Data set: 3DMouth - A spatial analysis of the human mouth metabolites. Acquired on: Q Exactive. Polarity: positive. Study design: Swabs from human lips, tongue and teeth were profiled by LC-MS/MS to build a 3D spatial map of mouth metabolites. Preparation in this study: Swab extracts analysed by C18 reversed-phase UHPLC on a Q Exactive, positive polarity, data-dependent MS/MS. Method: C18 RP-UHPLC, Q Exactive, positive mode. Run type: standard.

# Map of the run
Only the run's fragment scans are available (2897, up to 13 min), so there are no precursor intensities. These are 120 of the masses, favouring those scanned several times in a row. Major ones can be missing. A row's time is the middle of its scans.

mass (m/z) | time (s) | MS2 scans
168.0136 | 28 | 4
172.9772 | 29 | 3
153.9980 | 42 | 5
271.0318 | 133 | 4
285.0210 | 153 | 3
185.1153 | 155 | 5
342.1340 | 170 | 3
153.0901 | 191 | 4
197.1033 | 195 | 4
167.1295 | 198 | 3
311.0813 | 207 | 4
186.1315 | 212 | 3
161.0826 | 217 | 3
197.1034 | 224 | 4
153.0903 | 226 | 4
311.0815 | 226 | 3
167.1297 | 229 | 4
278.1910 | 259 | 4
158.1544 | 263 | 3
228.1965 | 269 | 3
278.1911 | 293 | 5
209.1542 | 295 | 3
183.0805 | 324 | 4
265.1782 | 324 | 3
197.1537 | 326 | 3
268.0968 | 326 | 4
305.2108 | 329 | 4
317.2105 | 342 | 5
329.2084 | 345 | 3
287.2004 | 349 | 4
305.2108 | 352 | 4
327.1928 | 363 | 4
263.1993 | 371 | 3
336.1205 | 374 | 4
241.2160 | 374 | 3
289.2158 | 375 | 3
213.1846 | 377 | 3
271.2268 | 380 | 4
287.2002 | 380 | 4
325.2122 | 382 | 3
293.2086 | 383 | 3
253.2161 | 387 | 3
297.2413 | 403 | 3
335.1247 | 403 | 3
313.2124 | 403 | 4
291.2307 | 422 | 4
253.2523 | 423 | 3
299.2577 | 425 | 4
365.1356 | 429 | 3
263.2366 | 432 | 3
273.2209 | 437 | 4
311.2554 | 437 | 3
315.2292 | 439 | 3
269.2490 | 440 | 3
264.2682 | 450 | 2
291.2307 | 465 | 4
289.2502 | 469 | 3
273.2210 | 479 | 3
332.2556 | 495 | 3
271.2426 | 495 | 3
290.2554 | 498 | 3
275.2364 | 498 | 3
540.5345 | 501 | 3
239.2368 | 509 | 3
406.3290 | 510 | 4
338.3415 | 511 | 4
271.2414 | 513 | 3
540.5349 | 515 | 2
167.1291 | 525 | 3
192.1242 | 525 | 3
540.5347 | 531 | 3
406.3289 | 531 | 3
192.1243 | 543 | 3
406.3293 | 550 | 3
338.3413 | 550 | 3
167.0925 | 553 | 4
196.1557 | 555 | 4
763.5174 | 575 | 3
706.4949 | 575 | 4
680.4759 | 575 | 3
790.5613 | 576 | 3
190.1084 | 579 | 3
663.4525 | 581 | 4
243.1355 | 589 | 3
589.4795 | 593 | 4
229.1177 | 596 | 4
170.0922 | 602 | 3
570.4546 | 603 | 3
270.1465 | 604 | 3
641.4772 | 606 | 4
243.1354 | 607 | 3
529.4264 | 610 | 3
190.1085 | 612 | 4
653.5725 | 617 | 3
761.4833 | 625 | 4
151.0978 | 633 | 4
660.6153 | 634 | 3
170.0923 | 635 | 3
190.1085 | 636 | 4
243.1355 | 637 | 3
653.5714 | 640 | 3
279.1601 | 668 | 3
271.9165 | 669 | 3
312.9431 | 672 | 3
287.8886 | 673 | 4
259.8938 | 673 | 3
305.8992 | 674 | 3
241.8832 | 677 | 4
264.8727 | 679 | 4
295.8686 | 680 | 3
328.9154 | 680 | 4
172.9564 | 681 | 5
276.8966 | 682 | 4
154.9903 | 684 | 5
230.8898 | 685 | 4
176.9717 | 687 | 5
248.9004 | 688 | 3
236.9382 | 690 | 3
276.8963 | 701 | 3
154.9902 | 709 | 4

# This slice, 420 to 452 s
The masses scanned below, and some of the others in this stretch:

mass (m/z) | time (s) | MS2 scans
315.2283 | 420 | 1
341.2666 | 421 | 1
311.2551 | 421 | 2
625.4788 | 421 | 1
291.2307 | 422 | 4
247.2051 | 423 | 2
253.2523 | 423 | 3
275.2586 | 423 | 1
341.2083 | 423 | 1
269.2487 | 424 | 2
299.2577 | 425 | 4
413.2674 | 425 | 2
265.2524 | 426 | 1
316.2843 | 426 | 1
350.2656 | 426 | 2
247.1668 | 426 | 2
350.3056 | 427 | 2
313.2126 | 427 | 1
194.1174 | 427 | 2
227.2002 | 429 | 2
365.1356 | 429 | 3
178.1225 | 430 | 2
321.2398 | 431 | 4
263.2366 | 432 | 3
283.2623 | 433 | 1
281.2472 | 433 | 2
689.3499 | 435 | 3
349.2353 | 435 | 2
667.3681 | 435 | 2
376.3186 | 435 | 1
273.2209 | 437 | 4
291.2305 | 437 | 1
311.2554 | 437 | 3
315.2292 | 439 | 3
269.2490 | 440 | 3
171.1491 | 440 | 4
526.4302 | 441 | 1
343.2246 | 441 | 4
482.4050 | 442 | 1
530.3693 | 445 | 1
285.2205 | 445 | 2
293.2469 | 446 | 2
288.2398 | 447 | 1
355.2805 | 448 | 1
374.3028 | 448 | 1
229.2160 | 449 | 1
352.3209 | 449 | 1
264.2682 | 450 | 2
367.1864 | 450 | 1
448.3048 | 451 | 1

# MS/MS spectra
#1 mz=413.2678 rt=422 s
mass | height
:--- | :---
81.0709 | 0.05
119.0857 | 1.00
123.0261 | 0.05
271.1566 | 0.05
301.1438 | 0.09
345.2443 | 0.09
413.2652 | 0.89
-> Ranked ion formulas (unconfirmed): C26H37O4+, score 0.69. Top candidate: [M+H]+ of C26H36O4. If C26H37O4+: assigned ions: 345.2443 C22H33O3+, 301.1438 C18H21O4+, 119.0857 C9H11+, 81.0709 C6H9+.

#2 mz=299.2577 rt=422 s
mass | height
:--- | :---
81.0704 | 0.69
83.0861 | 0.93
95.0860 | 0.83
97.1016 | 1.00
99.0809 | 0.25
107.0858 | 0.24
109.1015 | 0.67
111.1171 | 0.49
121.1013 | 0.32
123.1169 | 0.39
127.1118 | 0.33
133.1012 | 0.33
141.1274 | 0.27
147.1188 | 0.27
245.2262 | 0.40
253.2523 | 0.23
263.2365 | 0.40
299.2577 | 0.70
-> The ion is C18H35O3+. (p = 1.00).
Annotated peaks:
- m/z 81.0704 C6H9+
- m/z 83.0861 C6H11+
- m/z 95.0860 C7H11+
- m/z 97.1016 C7H13+
- m/z 99.0809 C6H11O+
- m/z 107.0858 C8H11+
- m/z 109.1015 C8H13+
- m/z 111.1171 C8H15+
- m/z 121.1013 C9H13+
- m/z 123.1169 C9H15+
- m/z 127.1118 C8H15O+
- m/z 133.1012 C10H13+
- m/z 141.1274 C9H17O+
- m/z 245.2262 C18H29+
- m/z 299.2577 precursor

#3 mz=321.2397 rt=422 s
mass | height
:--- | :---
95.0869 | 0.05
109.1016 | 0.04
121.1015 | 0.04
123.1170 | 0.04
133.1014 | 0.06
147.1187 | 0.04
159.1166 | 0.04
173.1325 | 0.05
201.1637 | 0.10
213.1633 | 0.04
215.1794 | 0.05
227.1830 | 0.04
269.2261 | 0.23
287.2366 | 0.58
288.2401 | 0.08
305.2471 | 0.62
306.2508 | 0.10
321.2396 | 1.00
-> Ion formula probably C18H34NaO3+.

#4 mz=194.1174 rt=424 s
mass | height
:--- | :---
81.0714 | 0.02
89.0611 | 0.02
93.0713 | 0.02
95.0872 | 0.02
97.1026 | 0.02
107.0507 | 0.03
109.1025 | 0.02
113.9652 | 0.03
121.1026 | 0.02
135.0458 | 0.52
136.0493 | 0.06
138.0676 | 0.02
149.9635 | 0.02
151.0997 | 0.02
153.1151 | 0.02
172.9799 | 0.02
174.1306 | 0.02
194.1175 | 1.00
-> The ion is C11H16NO2+.

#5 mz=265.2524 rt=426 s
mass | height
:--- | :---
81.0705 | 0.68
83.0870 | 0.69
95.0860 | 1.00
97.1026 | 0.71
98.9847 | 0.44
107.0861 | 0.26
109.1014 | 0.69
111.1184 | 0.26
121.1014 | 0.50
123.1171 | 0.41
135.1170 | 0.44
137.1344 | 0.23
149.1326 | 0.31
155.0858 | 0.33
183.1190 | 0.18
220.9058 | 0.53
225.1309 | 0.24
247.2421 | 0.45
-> Neutral losses: H2O to 247.2421. Low-mass fragments fit 149.1326 C11H17+, 135.1170 C10H15+, 123.1171 C9H15+, 121.1014 C9H13+, 109.1014 C8H13+, 107.0861 C8H11+, 95.0860 C7H11+, 81.0705 C6H9+.

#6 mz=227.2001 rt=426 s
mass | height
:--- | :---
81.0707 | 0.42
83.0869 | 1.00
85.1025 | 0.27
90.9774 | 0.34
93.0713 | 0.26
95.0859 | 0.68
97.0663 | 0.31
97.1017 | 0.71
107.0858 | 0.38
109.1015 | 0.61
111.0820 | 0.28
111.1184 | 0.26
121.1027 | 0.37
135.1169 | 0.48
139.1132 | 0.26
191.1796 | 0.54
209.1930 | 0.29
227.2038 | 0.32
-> The ion is C14H27O2+. This scan alone may not settle the call.

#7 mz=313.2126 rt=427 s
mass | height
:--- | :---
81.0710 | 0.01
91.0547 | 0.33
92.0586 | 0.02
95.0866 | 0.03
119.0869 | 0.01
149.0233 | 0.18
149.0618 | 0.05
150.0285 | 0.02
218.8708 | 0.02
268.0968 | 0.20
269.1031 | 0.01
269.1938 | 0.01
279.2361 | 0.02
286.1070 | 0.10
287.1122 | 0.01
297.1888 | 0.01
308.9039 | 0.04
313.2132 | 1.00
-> Ion formula probably C19H30NaO2+. This ion alone may not settle the call.

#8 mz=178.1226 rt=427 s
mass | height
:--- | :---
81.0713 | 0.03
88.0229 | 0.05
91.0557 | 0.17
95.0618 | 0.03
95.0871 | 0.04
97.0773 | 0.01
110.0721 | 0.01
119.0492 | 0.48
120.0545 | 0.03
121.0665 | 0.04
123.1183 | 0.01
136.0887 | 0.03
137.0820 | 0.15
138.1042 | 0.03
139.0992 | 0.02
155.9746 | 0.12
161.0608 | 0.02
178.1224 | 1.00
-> The ion is C11H16NO+. This scan alone may not settle the call. (p = 0.97).
Annotated peaks:
- m/z 119.0492 C8H7O+
- m/z 178.1224 precursor

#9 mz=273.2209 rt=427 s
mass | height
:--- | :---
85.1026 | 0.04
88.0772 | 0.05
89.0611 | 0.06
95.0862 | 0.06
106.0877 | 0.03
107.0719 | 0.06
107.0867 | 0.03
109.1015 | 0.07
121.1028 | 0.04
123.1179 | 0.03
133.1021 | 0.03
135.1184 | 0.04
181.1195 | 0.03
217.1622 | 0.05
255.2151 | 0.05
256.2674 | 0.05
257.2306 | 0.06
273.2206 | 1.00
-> Low-mass fragments fit 133.1021 C10H13+, 123.1179 C9H15+, 109.1015 C8H13+, 95.0862 C7H11+.

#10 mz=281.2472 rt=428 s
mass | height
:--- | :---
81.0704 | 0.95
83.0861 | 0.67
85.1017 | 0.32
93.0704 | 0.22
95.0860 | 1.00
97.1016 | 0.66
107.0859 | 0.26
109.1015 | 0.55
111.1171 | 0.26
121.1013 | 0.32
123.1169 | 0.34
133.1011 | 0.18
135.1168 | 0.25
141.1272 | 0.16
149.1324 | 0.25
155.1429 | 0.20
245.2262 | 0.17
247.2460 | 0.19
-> The ion is C18H33O2+. (p = 1.00).
Annotated peaks:
- m/z 81.0704 C6H9+
- m/z 83.0861 C6H11+
- m/z 85.1017 C6H13+
- m/z 93.0704 C7H9+
- m/z 95.0860 C7H11+
- m/z 97.1016 C7H13+
- m/z 107.0859 C8H11+
- m/z 109.1015 C8H13+
- m/z 111.1171 C8H15+
- m/z 121.1013 C9H13+
- m/z 123.1169 C9H15+
- m/z 133.1011 C10H13+
- m/z 135.1168 C10H15+
- m/z 141.1272 C9H17O+
- m/z 149.1324 C11H17+
- m/z 155.1429 C10H19O+

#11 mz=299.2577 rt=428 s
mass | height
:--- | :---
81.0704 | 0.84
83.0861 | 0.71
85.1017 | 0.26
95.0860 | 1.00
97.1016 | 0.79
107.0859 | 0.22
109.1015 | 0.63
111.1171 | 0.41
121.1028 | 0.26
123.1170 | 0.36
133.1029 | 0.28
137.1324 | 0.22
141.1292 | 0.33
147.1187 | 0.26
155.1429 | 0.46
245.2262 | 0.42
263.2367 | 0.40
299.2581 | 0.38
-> The ion is C18H35O3+. (p = 1.00).
Annotated peaks:
- m/z 81.0704 C6H9+
- m/z 83.0861 C6H11+
- m/z 85.1017 C6H13+
- m/z 95.0860 C7H11+
- m/z 97.1016 C7H13+
- m/z 107.0859 C8H11+
- m/z 109.1015 C8H13+
- m/z 111.1171 C8H15+
- m/z 123.1170 C9H15+
- m/z 137.1324 C10H17+
- m/z 155.1429 C10H19O+
- m/z 299.2581 precursor

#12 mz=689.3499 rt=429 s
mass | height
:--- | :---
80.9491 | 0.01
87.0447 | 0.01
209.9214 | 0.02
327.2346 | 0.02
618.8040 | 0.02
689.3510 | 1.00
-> Ion formula probably C35H54NaO12+.

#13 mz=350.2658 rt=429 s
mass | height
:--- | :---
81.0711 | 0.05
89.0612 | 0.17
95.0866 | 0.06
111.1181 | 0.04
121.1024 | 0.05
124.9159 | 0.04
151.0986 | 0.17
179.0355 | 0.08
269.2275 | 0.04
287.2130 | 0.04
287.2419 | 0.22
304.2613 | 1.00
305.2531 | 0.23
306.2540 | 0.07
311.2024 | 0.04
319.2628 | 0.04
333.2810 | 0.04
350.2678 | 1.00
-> Neutral losses: CH2O2 to 304.2613. Low-mass fragments fit 151.0986 C7H11N4+, 95.0866 C7H11+.

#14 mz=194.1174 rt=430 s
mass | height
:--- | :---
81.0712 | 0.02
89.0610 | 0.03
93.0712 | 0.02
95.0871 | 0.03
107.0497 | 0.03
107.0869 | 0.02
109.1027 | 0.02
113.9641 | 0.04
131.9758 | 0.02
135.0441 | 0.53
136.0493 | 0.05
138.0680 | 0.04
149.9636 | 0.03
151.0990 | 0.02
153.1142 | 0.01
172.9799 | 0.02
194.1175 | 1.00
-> The ion is C11H16NO2+. This scan alone may not settle the call. (p = 0.97).
Annotated peaks:
- m/z 107.0497 C7H7O+
- m/z 107.0869 C8H11+
- m/z 135.0441 C8H7O2+
- m/z 194.1175 precursor

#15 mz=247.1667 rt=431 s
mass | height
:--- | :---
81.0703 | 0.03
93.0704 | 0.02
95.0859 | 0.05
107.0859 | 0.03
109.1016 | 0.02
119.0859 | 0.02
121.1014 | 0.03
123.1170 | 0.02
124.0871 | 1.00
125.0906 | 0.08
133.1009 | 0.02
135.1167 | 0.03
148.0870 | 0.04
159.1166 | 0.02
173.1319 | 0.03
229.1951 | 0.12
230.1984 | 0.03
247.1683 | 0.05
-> The ion is C12H19N6+. (p = 0.98).
Annotated peaks:
- m/z 95.0859 C7H11+
- m/z 124.0871 C6H10N3+
- m/z 247.1683 precursor

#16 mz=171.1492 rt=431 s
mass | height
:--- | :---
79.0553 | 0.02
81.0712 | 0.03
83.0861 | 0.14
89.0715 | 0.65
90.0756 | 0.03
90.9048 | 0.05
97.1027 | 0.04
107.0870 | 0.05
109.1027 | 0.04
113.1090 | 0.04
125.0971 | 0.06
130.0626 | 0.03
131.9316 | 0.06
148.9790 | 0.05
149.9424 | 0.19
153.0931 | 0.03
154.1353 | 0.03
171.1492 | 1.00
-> Ion C9H19N2O+, likely [M+H]+ of C9H18N2O; structure open. (p = 0.88).
Annotated peaks:
- m/z 81.0712 C6H9+
- m/z 83.0861 C6H11+
- m/z 89.0715 C3H9N2O+
- m/z 125.0971 C8H13O+
- m/z 171.1492 precursor
Ranked candidates for C9H18N2O [M+H]+:
- 1-Cyclohexyl-3-ethylurea, CCNC(=O)NC1CCCCC1 (0.12)
- not listed (0.88)

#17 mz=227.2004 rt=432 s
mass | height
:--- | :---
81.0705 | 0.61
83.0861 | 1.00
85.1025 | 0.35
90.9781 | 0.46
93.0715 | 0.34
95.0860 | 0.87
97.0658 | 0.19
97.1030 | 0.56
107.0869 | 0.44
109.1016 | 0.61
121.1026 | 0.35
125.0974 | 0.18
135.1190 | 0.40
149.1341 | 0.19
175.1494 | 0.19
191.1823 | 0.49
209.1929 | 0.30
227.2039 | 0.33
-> Ion C14H27O2+, likely [M+H]+ of C14H26O2; structure open. This scan alone may not settle the call. (p = 0.88).
Annotated peaks:
- m/z 81.0705 C6H9+
- m/z 83.0861 C6H11+
- m/z 85.1025 C6H13+
- m/z 95.0860 C7H11+
- m/z 97.0658 C6H9O+
- m/z 107.0869 C8H11+
- m/z 109.1016 C8H13+
- m/z 121.1026 C9H13+
- m/z 125.0974 C8H13O+
- m/z 175.1494 C13H19+
- m/z 227.2039 precursor

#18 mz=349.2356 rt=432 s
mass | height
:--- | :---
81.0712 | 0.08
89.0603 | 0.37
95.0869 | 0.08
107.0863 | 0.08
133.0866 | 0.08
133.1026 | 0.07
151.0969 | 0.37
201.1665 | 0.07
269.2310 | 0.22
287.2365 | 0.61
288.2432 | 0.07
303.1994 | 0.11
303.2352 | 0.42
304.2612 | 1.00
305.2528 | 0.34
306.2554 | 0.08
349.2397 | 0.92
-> Low-mass fragments fit 133.0866 C6H13O3+, 107.0863 C8H11+, 89.0603 C4H9O2+. Commonly read as 89.0603 (polyethylene glycol unit), though other structures fit.

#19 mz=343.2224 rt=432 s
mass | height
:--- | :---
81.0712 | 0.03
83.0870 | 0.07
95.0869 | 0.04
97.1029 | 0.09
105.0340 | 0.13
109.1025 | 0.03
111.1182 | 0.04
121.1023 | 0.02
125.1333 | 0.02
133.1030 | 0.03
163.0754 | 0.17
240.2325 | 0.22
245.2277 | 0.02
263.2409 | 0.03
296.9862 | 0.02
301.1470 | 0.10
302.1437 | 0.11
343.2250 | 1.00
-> Low-mass fragments fit 125.1333 C9H17+, 121.1023 C9H13+. Ranked ion formulas (unconfirmed): C17H31N2O5+, score 0.11.

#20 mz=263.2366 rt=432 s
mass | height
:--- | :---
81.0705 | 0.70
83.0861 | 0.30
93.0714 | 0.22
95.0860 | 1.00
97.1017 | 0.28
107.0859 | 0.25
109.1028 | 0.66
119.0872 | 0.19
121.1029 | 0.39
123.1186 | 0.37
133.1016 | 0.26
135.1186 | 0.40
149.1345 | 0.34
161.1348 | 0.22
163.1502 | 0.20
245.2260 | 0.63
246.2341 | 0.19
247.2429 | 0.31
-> Neutral losses: H2O to 245.2260. Low-mass fragments fit 133.1016 C10H13+, 107.0859 C8H11+, 97.1017 C7H13+, 95.0860 C7H11+, 83.0861 C6H11+, 81.0705 C6H9+.

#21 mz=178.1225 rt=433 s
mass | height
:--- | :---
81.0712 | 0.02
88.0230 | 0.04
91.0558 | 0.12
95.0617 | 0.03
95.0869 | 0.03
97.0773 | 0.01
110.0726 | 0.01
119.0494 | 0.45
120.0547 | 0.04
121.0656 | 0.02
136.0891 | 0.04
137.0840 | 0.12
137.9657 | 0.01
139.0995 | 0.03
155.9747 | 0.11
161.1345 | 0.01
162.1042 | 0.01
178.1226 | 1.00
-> The ion is C11H16NO+. This scan alone may not settle the call. (p = 0.97).
Annotated peaks:
- m/z 81.0712 C6H9+
- m/z 119.0494 C8H7O+
- m/z 121.0656 C8H9O+
- m/z 137.0840 C8H11NO+•
- m/z 178.1226 precursor
Ranked candidates for C11H16NO [M]+:
- trimethyl-(4-methylbenzoyl)azanium, Cc1ccc(C(=O)[N+](C)(C)C)cc1 (0.06)
- (2-formylphenyl)methyl-trimethylazanium, C[N+](C)(C)Cc1ccccc1C=O (0.05)
- [(E)-2-(4-hydroxyphenyl)ethenyl]-trimethylazanium, C[N+](C)(C)C=Cc1ccc(O)cc1 (0.04)
- not listed (0.85)

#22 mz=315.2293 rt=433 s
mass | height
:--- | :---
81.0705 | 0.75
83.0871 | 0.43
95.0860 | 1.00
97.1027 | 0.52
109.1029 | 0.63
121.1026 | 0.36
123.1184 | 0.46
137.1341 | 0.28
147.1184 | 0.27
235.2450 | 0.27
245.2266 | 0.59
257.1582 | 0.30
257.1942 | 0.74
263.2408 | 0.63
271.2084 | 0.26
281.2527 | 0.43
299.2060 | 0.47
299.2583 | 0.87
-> Low-mass fragments fit 95.0860 C7H11+, 81.0705 C6H9+.

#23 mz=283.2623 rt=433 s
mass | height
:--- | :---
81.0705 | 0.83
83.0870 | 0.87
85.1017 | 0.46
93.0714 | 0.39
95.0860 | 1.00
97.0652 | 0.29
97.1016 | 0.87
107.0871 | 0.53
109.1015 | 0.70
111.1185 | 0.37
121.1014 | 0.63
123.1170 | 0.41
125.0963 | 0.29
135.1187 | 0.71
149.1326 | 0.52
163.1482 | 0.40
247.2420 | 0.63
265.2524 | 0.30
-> The ion is C18H35O2+. (p = 1.00).
Annotated peaks:
- m/z 81.0705 C6H9+
- m/z 85.1017 C6H13+
- m/z 95.0860 C7H11+
- m/z 97.0652 C6H9O+
- m/z 97.1016 C7H13+
- m/z 109.1015 C8H13+
- m/z 121.1014 C9H13+
- m/z 123.1170 C9H15+
- m/z 125.0963 C8H13O+
- m/z 149.1326 C11H17+
- m/z 247.2420 C18H31+

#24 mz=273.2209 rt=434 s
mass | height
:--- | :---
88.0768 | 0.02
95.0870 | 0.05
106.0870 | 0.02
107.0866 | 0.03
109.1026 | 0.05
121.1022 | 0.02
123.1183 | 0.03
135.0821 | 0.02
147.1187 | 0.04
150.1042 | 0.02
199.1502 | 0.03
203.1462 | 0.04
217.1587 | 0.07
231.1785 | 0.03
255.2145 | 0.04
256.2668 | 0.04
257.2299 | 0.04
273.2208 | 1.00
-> The ion is C19H29O+.

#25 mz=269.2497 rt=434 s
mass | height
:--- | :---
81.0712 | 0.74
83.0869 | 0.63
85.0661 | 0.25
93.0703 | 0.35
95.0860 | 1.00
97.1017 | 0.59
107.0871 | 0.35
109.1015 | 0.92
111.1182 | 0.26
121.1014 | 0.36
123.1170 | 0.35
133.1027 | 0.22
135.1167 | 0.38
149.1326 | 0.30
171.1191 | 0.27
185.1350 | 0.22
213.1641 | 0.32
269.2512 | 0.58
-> Low-mass fragments fit 109.1015 C8H13+, 97.1017 C7H13+, 95.0860 C7H11+.

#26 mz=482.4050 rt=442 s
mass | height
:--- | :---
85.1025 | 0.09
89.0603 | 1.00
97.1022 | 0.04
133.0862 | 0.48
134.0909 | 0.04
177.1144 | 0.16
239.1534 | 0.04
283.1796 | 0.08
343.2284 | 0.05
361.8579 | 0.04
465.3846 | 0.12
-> Ion C25H56NO7+, likely [M+NH4]+ of C25H52O7; structure open. (p = 0.97).
Annotated peaks:
- m/z 97.1022 C7H13+

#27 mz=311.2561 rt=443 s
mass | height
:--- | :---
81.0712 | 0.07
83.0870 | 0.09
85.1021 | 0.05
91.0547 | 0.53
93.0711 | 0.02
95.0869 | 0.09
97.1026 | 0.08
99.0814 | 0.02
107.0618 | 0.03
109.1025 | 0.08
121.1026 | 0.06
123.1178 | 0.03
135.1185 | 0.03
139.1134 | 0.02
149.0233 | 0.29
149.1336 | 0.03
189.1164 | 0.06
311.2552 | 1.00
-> Low-mass fragments fit 91.0547 C7H7+, 85.1021 C6H13+. Commonly read as 91.0547 (benzyl or tropylium), though other structures fit.

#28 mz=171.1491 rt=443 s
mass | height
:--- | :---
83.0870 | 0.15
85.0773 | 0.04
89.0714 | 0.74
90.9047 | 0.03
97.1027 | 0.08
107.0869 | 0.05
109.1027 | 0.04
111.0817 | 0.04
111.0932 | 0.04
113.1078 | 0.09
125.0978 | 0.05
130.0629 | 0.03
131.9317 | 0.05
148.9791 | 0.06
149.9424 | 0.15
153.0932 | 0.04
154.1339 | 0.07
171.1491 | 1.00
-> Ion C9H19N2O+, likely [M+H]+ of C9H18N2O; structure open. (p = 0.92).
Annotated peaks:
- m/z 85.0773 C4H9N2+
- m/z 89.0714 C3H9N2O+
- m/z 107.0869 C8H11+
- m/z 111.0817 C7H11O+
- m/z 113.1078 C6H13N2+
- m/z 171.1491 precursor

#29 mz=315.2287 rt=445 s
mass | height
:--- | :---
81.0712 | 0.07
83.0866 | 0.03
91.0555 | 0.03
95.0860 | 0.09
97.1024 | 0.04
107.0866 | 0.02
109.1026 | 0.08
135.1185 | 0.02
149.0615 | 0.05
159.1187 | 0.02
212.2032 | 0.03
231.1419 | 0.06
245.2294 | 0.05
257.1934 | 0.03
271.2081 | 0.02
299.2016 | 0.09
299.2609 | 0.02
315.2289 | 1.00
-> The ion is C19H32NaO2+. This ion alone may not settle the call.

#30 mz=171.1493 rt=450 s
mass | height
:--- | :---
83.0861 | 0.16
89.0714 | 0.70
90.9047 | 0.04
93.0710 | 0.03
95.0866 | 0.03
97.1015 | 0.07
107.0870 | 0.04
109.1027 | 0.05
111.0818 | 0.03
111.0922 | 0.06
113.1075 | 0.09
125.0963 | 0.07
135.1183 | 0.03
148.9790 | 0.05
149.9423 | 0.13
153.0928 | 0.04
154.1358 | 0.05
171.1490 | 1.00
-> Ion C9H19N2O+, likely [M+H]+ of C9H18N2O; structure open. (p = 0.93).
Annotated peaks:
- m/z 83.0861 C6H11+
- m/z 89.0714 C3H9N2O+
- m/z 95.0866 C7H11+
- m/z 97.1015 C7H13+
- m/z 111.0818 C7H11O+
- m/z 111.0922 C6H11N2+
- m/z 113.1075 C6H13N2+
- m/z 125.0963 C8H13O+
- m/z 171.1490 precursor

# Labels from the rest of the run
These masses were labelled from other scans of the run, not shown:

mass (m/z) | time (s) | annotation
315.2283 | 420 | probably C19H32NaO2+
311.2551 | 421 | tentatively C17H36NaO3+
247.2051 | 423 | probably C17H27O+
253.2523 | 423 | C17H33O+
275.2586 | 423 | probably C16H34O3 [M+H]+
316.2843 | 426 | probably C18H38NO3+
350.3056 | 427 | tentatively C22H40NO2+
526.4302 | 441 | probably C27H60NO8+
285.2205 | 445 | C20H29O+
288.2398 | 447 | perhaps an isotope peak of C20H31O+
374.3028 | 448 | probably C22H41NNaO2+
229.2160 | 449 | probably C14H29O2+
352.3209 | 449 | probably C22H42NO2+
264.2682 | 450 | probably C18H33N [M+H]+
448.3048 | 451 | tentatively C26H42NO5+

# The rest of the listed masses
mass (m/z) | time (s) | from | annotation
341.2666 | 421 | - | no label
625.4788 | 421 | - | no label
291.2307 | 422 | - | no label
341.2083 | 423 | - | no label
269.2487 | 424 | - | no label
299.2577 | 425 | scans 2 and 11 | C18H35O3+
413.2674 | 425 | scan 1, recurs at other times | no label (perhaps background, or a peak's tail)
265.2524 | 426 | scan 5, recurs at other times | no label (perhaps background, or a peak's tail)
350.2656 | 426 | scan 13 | no label
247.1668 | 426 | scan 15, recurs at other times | C12H19N6+ (perhaps background, or a peak's tail)
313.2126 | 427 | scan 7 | tentatively C19H30NaO2+
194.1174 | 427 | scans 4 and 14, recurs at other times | probably C11H16NO2+ (perhaps background, or a peak's tail)
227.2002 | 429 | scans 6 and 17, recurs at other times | probably C14H26O2 [M+H]+ (perhaps background, or a peak's tail)
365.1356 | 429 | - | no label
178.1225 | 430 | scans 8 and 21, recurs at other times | probably C11H16NO+ (perhaps background, or a peak's tail)
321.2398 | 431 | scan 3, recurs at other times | tentatively C18H34NaO3+ (perhaps background, or a peak's tail)
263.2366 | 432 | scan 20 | no label
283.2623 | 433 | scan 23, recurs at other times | C18H35O2+ (perhaps background, or a peak's tail)
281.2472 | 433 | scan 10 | C18H33O2+
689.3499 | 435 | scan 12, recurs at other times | tentatively C35H54NaO12+ (perhaps background, or a peak's tail)
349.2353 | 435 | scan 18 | no label
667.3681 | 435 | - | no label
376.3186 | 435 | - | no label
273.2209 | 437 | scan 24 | probably C19H29O+
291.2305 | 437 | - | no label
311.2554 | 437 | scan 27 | no label
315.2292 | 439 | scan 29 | probably C19H32NaO2+
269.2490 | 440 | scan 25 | no label
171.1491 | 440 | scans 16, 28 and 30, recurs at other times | probably C9H18N2O [M+H]+ (perhaps background, or a peak's tail)
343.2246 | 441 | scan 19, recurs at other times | no label (perhaps background, or a peak's tail)
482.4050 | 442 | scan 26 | probably C25H52O7 [M+NH4]+
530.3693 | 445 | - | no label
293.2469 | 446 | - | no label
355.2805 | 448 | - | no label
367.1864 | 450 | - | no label